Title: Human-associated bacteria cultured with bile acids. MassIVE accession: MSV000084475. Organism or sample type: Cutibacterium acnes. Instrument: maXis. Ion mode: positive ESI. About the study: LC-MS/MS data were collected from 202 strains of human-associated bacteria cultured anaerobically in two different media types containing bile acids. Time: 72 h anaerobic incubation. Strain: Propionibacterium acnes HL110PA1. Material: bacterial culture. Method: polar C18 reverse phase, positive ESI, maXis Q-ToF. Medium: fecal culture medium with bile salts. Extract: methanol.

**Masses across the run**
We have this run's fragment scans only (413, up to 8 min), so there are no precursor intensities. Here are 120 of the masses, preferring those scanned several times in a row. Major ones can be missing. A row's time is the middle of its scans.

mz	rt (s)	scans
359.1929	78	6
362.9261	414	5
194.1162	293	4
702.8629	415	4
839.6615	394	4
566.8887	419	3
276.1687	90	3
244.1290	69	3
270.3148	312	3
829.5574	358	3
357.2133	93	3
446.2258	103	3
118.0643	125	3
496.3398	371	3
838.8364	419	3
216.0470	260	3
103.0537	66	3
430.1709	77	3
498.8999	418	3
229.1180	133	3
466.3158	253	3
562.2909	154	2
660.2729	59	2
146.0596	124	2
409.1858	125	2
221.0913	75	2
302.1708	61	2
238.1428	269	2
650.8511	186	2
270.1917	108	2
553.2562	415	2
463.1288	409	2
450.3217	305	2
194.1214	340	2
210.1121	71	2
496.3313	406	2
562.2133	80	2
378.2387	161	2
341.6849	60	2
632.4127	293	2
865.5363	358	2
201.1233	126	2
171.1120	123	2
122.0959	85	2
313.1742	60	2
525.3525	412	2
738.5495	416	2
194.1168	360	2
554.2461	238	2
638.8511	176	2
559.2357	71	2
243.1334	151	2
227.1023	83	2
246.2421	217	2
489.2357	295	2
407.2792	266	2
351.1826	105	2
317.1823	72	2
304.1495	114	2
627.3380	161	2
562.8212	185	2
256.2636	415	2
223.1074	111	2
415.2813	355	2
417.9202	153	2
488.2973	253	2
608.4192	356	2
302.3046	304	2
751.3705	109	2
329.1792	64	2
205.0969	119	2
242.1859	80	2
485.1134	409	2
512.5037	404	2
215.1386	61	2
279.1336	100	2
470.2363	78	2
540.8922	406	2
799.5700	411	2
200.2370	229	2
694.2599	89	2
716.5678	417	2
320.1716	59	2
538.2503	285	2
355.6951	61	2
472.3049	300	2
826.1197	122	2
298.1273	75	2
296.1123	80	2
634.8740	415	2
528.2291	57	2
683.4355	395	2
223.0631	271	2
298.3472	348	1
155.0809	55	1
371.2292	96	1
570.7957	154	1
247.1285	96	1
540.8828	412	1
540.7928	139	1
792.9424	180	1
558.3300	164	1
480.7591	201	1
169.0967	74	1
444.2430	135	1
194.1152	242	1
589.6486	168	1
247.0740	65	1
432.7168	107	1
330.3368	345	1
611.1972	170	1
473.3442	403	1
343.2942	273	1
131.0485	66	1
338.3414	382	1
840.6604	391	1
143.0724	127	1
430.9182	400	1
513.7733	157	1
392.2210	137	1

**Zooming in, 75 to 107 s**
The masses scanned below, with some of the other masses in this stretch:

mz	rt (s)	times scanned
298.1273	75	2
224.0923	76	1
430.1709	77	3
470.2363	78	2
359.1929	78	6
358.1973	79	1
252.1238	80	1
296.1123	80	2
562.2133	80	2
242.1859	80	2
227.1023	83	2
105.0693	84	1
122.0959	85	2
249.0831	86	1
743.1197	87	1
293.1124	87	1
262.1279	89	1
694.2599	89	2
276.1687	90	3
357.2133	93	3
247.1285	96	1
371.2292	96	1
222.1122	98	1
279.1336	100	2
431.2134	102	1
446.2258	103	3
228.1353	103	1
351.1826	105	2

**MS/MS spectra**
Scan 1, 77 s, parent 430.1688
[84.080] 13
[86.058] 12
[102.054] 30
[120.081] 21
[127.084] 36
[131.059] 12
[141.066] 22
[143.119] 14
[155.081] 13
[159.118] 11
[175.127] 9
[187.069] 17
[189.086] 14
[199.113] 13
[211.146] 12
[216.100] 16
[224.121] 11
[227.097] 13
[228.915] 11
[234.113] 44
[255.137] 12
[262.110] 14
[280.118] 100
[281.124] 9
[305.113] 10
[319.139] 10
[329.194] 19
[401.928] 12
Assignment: Composition C19H28NO10+; not identified further. A better scan would help confirm this.

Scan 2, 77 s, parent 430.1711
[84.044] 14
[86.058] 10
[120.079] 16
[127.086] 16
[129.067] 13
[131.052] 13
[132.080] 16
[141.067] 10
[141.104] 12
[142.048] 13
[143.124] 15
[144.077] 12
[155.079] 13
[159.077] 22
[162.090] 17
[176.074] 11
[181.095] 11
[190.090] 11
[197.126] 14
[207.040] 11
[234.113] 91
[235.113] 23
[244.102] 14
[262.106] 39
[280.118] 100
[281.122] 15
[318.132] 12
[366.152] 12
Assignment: Composition C19H28NO10+; not identified further. A better scan would help confirm this.

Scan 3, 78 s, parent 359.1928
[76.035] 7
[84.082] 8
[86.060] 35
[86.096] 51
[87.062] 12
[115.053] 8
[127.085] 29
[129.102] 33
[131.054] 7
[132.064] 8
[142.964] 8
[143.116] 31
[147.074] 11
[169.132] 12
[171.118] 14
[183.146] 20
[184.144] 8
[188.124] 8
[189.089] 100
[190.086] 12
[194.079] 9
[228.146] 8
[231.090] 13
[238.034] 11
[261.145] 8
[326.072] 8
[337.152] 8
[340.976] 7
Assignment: C15H27N4O6+; most likely C15H26N4O6 as [M+H]+. No structure assigned. Likely class: Carboxylic acids and derivatives. A better scan would help confirm this.
Possible structures for C15H26N4O6 [M+H]+ (probability): CC(C)CC(NC(=O)CN)C(=O)N1CC(O)CC1C(=O)NCC(=O)O (in silico) (9%) | CCC(C)C(NC(=O)CN)C(=O)N1CC(O)CC1C(=O)NCC(=O)O (in silico) (4%) | other (87%)

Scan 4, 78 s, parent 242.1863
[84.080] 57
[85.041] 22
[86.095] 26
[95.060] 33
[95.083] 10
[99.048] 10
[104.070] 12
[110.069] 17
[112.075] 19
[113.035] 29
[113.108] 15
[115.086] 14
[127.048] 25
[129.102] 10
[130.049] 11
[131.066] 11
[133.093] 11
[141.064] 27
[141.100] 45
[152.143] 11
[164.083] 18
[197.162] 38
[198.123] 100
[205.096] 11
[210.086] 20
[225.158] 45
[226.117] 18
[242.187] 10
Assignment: Ion formula probably C12H24N3O2+. A better scan would help confirm this.
Possible structures (probability): H-Lys-Leu-OH, CC(C)CC(NC(=O)C(N)CCCCN)C(=O)O as [M+H-H2O]+ (28%) | 3-(4-aminobutyl)-6-(2-methylpropyl)piperazine-2,5-dione, CC(C)CC1NC(=O)C(CCCCN)NC1=O as [M+H]+ (4%) | other (68%)

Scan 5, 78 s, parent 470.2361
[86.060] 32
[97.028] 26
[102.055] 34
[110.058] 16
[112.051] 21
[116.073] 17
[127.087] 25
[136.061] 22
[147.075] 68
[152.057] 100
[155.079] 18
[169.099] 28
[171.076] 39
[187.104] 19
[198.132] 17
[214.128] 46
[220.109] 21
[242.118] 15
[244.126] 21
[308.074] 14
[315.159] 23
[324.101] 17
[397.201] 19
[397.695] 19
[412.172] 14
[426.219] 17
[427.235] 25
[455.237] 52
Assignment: Fragments with one fitting formula: 171.076 C7H11N2O3+, 127.087 C6H11N2O+, 102.055 C4H8NO2+, 86.060 C4H8NO+.

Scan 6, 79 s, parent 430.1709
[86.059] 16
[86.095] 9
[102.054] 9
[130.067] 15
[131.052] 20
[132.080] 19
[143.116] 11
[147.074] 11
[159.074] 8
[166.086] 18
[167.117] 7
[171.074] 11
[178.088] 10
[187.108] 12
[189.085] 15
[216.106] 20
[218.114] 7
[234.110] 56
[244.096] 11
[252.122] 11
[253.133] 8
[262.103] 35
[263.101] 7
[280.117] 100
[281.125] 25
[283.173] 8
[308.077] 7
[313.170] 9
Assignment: C19H28NO10+; most likely C19H27NO10 as [M+H]+. No structure assigned. A better scan would help confirm this.

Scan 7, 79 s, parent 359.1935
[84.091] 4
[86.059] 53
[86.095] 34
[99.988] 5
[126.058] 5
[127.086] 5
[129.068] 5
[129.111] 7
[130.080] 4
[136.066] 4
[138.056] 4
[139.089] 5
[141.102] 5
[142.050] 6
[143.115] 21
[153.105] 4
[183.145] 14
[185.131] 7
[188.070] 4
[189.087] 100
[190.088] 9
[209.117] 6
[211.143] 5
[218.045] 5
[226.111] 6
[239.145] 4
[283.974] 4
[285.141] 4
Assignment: C15H27N4O6+; most likely C15H26N4O6 as [M+H]+. No structure assigned. Likely class: Carboxylic acids and derivatives.
Possible structures for C15H26N4O6 [M+H]+ (probability): CC(C)CC(NC(=O)CN)C(=O)N1CC(O)CC1C(=O)NCC(=O)O (in silico) (10%) | CCC(C)C(NC(=O)CN)C(=O)N1CC(O)CC1C(=O)NCC(=O)O (in silico) (4%) | other (86%)

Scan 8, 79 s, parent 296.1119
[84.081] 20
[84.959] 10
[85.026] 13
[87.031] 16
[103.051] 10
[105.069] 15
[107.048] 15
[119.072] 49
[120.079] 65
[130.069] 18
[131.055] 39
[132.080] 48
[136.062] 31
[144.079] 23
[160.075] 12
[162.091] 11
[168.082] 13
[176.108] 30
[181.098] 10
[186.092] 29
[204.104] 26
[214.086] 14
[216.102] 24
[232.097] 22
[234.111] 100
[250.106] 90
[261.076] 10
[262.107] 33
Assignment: C14H18NO6+; most likely C14H17NO6 as [M+H]+. No structure assigned. Likely class: Carboxylic acids and derivatives.
Possible structures for C14H17NO6 [M+H]+ (probability): 2-[[(1R)-1-carboxy-2-phenylethyl]amino]pentanedioic acid, O=C(O)CCC(NC(Cc1ccccc1)C(=O)O)C(=O)O (19%) | other (81%)

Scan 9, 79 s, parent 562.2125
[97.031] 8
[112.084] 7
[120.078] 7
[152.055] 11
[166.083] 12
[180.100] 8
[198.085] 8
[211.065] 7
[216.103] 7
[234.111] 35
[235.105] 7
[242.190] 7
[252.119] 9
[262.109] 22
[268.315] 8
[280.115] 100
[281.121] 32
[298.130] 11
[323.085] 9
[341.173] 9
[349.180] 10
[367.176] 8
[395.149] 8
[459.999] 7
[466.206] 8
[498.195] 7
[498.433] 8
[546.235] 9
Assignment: Ion formula probably C24H36NO14+. A better scan would help confirm this.

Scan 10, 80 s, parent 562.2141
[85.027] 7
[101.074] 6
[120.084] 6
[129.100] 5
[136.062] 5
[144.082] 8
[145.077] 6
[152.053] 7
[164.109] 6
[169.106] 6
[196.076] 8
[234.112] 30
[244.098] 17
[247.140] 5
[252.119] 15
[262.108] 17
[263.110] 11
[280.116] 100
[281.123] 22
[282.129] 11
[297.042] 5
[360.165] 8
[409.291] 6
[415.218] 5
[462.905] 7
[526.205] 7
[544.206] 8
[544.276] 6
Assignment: Ion formula probably C24H36NO14+. A better scan would help confirm this.

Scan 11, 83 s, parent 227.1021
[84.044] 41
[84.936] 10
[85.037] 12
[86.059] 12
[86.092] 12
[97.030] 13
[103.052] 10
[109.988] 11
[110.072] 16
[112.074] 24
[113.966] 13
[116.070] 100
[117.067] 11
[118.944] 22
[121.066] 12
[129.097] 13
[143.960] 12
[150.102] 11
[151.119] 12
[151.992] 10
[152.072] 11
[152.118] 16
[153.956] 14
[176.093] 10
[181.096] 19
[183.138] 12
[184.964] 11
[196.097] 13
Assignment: C10H15N2O4+; most likely C10H14N2O4 as [M+H]+. No structure assigned.

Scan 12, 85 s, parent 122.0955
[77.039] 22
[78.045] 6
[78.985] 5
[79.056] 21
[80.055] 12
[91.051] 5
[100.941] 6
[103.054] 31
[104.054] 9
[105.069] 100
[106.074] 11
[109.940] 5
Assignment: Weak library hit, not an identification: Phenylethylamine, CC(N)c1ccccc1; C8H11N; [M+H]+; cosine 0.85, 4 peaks. Precursor loses NH3 to 105.069. Fragments with one fitting formula: 105.069 C8H9+, 77.039 C6H5+.

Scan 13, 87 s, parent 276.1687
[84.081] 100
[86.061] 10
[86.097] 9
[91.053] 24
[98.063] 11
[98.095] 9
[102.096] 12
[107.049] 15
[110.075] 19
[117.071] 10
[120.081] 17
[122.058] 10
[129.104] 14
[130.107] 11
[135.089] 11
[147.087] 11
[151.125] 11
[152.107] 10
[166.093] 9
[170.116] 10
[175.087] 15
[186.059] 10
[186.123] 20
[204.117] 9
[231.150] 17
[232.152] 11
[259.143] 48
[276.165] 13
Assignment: C15H22N3O2+; most likely C15H21N3O2 as [M+H]+. No structure assigned. A better scan would help confirm this.

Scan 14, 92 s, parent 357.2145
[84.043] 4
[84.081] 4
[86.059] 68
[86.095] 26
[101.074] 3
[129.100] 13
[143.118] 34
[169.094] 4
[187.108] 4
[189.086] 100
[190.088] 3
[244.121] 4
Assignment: C16H29N4O5+; most likely C16H28N4O5 as [M+H]+. No structure assigned. A better scan would help confirm this.
Possible structures for C16H28N4O5 [M+H]+ (probability): Ile-Pro-Gln, CCC(C)C(N)C(=O)N1CCCC1C(=O)NC(CCC(N)=O)C(=O)O (28%) | Leu-Pro-Gln, CC(C)CC(N)C(=O)N1CCCC1C(=O)NC(CCC(N)=O)C(=O)O (14%) | other (58%)

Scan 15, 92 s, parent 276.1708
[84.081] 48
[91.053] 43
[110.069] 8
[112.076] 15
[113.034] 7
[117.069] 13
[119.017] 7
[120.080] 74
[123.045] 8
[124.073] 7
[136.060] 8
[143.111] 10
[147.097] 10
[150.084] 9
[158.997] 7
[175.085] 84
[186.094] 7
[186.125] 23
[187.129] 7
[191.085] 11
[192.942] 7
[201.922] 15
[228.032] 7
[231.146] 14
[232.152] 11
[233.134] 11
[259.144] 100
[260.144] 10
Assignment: C15H22N3O2+; most likely C15H21N3O2 as [M+H]+. No structure assigned.
Possible structures for C15H21N3O2 [M+H]+ (probability): 3-(4-aminobutyl)-6-benzylpiperazine-2,5-dione, NCCCCC1NC(=O)C(Cc2ccccc2)NC1=O (23%) | COc1cc(NC(CCN)C(C)O)c2ncccc2c1 (in silico) (3%) | other (74%)

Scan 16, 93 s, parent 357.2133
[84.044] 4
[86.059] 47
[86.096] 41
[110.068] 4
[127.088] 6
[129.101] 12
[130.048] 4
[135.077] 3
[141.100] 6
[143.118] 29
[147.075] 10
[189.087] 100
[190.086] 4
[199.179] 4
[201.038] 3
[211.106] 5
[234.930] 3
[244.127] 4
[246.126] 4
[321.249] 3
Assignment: Tentatively Ile-Pro-Gln, CCC(C)C(N)C(=O)N1CCCC1C(=O)NC(CCC(N)=O)C(=O)O or a related isomer (C16H28N4O5, [M+H]+). A better scan would help confirm this.
Possible structures for C16H28N4O5 [M+H]+ (probability): Ile-Pro-Gln, CCC(C)C(N)C(=O)N1CCCC1C(=O)NC(CCC(N)=O)C(=O)O (31%) | Leu-Pro-Gln, CC(C)CC(N)C(=O)N1CCCC1C(=O)NC(CCC(N)=O)C(=O)O (16%) | other (53%)

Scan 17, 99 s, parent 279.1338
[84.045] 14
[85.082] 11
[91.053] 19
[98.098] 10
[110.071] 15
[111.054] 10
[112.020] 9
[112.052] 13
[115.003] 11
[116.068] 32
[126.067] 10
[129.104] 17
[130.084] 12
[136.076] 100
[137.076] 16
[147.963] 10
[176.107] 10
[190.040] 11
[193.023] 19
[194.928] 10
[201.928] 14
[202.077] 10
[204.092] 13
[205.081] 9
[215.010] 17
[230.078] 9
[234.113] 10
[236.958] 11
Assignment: Ion formula probably C14H19N2O4+.

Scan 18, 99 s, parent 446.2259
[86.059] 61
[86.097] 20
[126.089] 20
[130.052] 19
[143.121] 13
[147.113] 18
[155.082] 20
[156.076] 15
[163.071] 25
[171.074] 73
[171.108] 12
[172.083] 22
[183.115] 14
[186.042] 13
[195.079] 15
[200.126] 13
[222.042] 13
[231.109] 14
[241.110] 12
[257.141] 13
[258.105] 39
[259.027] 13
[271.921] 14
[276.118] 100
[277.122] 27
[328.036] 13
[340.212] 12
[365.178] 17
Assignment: C18H32N5O8+; most likely C18H31N5O8 as [M+H]+. No structure assigned. A better scan would help confirm this.

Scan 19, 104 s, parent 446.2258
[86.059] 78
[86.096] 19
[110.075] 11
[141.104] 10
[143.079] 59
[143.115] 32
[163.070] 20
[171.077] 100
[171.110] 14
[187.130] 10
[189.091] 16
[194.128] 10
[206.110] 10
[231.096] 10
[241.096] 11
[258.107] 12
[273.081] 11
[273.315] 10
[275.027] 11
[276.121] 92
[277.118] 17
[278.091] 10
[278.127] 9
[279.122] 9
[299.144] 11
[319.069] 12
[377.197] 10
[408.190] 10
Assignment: C18H32N5O8+; most likely C18H31N5O8 as [M+H]+. No structure assigned. A better scan would help confirm this.

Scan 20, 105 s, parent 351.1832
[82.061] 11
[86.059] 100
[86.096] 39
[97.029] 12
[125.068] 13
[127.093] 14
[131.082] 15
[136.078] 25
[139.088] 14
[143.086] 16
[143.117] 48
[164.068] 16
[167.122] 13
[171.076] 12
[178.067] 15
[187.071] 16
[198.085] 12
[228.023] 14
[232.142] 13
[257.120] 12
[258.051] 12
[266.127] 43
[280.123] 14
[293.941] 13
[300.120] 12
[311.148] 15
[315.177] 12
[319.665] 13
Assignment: Ion formula probably C19H28ClN2O2+. A better scan would help confirm this. Much of the strong signal is not assigned to this ion.

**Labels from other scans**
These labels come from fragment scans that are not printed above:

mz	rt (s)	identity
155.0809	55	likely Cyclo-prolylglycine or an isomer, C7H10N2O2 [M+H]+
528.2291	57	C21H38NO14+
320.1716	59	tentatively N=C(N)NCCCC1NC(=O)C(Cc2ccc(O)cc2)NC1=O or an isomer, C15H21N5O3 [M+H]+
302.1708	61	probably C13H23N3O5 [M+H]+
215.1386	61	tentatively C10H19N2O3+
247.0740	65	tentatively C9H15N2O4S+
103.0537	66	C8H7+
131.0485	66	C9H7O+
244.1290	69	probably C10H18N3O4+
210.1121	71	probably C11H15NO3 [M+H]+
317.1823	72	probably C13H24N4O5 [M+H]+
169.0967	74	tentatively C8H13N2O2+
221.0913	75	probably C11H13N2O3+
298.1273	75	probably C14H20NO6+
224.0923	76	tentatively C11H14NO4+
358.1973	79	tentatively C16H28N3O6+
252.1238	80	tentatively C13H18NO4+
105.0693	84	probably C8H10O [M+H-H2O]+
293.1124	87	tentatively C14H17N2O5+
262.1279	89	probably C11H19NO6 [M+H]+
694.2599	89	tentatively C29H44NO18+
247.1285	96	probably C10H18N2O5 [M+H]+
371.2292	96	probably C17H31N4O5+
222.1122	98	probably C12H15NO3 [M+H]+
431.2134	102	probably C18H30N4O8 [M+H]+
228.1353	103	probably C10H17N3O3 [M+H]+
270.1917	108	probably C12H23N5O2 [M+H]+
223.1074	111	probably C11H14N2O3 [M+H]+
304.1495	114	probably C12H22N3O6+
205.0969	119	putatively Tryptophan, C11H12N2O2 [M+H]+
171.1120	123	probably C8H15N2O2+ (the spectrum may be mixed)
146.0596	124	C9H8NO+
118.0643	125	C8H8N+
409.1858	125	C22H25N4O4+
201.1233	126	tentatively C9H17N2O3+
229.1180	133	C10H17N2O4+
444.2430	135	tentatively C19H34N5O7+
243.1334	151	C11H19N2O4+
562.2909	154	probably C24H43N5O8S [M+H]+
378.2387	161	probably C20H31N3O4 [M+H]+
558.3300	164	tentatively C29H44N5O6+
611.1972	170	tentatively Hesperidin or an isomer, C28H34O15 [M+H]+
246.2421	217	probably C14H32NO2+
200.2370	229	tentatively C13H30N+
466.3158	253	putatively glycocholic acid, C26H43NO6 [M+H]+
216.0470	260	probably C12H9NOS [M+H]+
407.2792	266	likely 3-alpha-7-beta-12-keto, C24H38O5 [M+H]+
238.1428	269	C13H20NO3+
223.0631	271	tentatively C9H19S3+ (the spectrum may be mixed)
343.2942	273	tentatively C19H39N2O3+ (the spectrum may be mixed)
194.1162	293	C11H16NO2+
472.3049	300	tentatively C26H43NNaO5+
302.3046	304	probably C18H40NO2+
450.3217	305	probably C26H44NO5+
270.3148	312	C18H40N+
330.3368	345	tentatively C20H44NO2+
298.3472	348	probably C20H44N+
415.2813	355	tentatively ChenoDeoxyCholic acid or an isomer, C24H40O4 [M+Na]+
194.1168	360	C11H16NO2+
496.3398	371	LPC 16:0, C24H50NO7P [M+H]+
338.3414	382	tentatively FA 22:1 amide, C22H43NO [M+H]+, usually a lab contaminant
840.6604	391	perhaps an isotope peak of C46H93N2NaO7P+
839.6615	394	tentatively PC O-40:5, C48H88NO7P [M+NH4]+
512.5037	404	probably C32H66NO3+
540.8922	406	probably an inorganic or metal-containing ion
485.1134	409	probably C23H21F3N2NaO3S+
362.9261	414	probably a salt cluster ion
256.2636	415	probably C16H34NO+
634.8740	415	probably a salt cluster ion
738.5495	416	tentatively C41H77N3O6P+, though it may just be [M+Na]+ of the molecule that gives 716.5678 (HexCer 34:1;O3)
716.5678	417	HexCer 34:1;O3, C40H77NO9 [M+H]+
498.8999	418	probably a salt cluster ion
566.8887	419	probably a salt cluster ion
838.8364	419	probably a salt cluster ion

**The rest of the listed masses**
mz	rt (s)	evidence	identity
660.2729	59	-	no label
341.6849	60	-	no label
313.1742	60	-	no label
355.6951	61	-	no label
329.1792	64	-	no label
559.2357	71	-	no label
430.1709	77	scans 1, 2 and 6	probably C19H27NO10 [M+H]+
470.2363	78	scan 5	no label
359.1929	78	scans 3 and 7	probably C15H26N4O6 [M+H]+
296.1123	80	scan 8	probably C14H17NO6 [M+H]+
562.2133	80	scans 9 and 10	tentatively C24H36NO14+
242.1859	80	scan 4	tentatively C12H24N3O2+
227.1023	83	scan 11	probably C10H14N2O4 [M+H]+
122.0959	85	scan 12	no label
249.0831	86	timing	probably [M+Na]+ of the molecule that gives 227.1023 (C10H14N2O4)
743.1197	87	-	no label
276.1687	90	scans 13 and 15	probably C15H21N3O2 [M+H]+
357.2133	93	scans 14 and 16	tentatively Ile-Pro-Gln or an isomer, C16H28N4O5 [M+H]+
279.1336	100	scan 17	tentatively C14H19N2O4+
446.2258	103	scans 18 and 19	probably C18H31N5O8 [M+H]+
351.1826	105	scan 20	tentatively C19H28ClN2O2+ (the spectrum may be mixed)
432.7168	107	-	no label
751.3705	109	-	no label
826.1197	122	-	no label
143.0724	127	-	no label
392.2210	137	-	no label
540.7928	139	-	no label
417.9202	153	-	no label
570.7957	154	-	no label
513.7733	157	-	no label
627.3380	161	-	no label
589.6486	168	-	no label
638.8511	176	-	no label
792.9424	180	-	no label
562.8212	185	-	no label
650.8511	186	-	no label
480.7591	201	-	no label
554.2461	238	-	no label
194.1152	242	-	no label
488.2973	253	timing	probably [M+Na]+ of the molecule that gives 466.3158 (putatively glycocholic acid)
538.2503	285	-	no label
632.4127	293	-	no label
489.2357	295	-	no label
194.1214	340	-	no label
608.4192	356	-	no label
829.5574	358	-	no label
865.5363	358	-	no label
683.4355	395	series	probably a PEG-type polymer or detergent, one of a series 44.026 Da apart in neutral mass
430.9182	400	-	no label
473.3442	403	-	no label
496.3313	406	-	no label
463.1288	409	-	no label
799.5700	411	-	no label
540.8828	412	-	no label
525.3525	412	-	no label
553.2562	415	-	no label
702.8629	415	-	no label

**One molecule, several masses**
- At 83 s, 2 masses probably come from one molecule, C10H14N2O4: 227.1023 [M+H]+ and 249.0831 [M+Na]+.
- At 253 s, 2 masses probably come from one molecule, putatively glycocholic acid (C26H43NO6): 466.3158 [M+H]+ and 488.2973 [M+Na]+.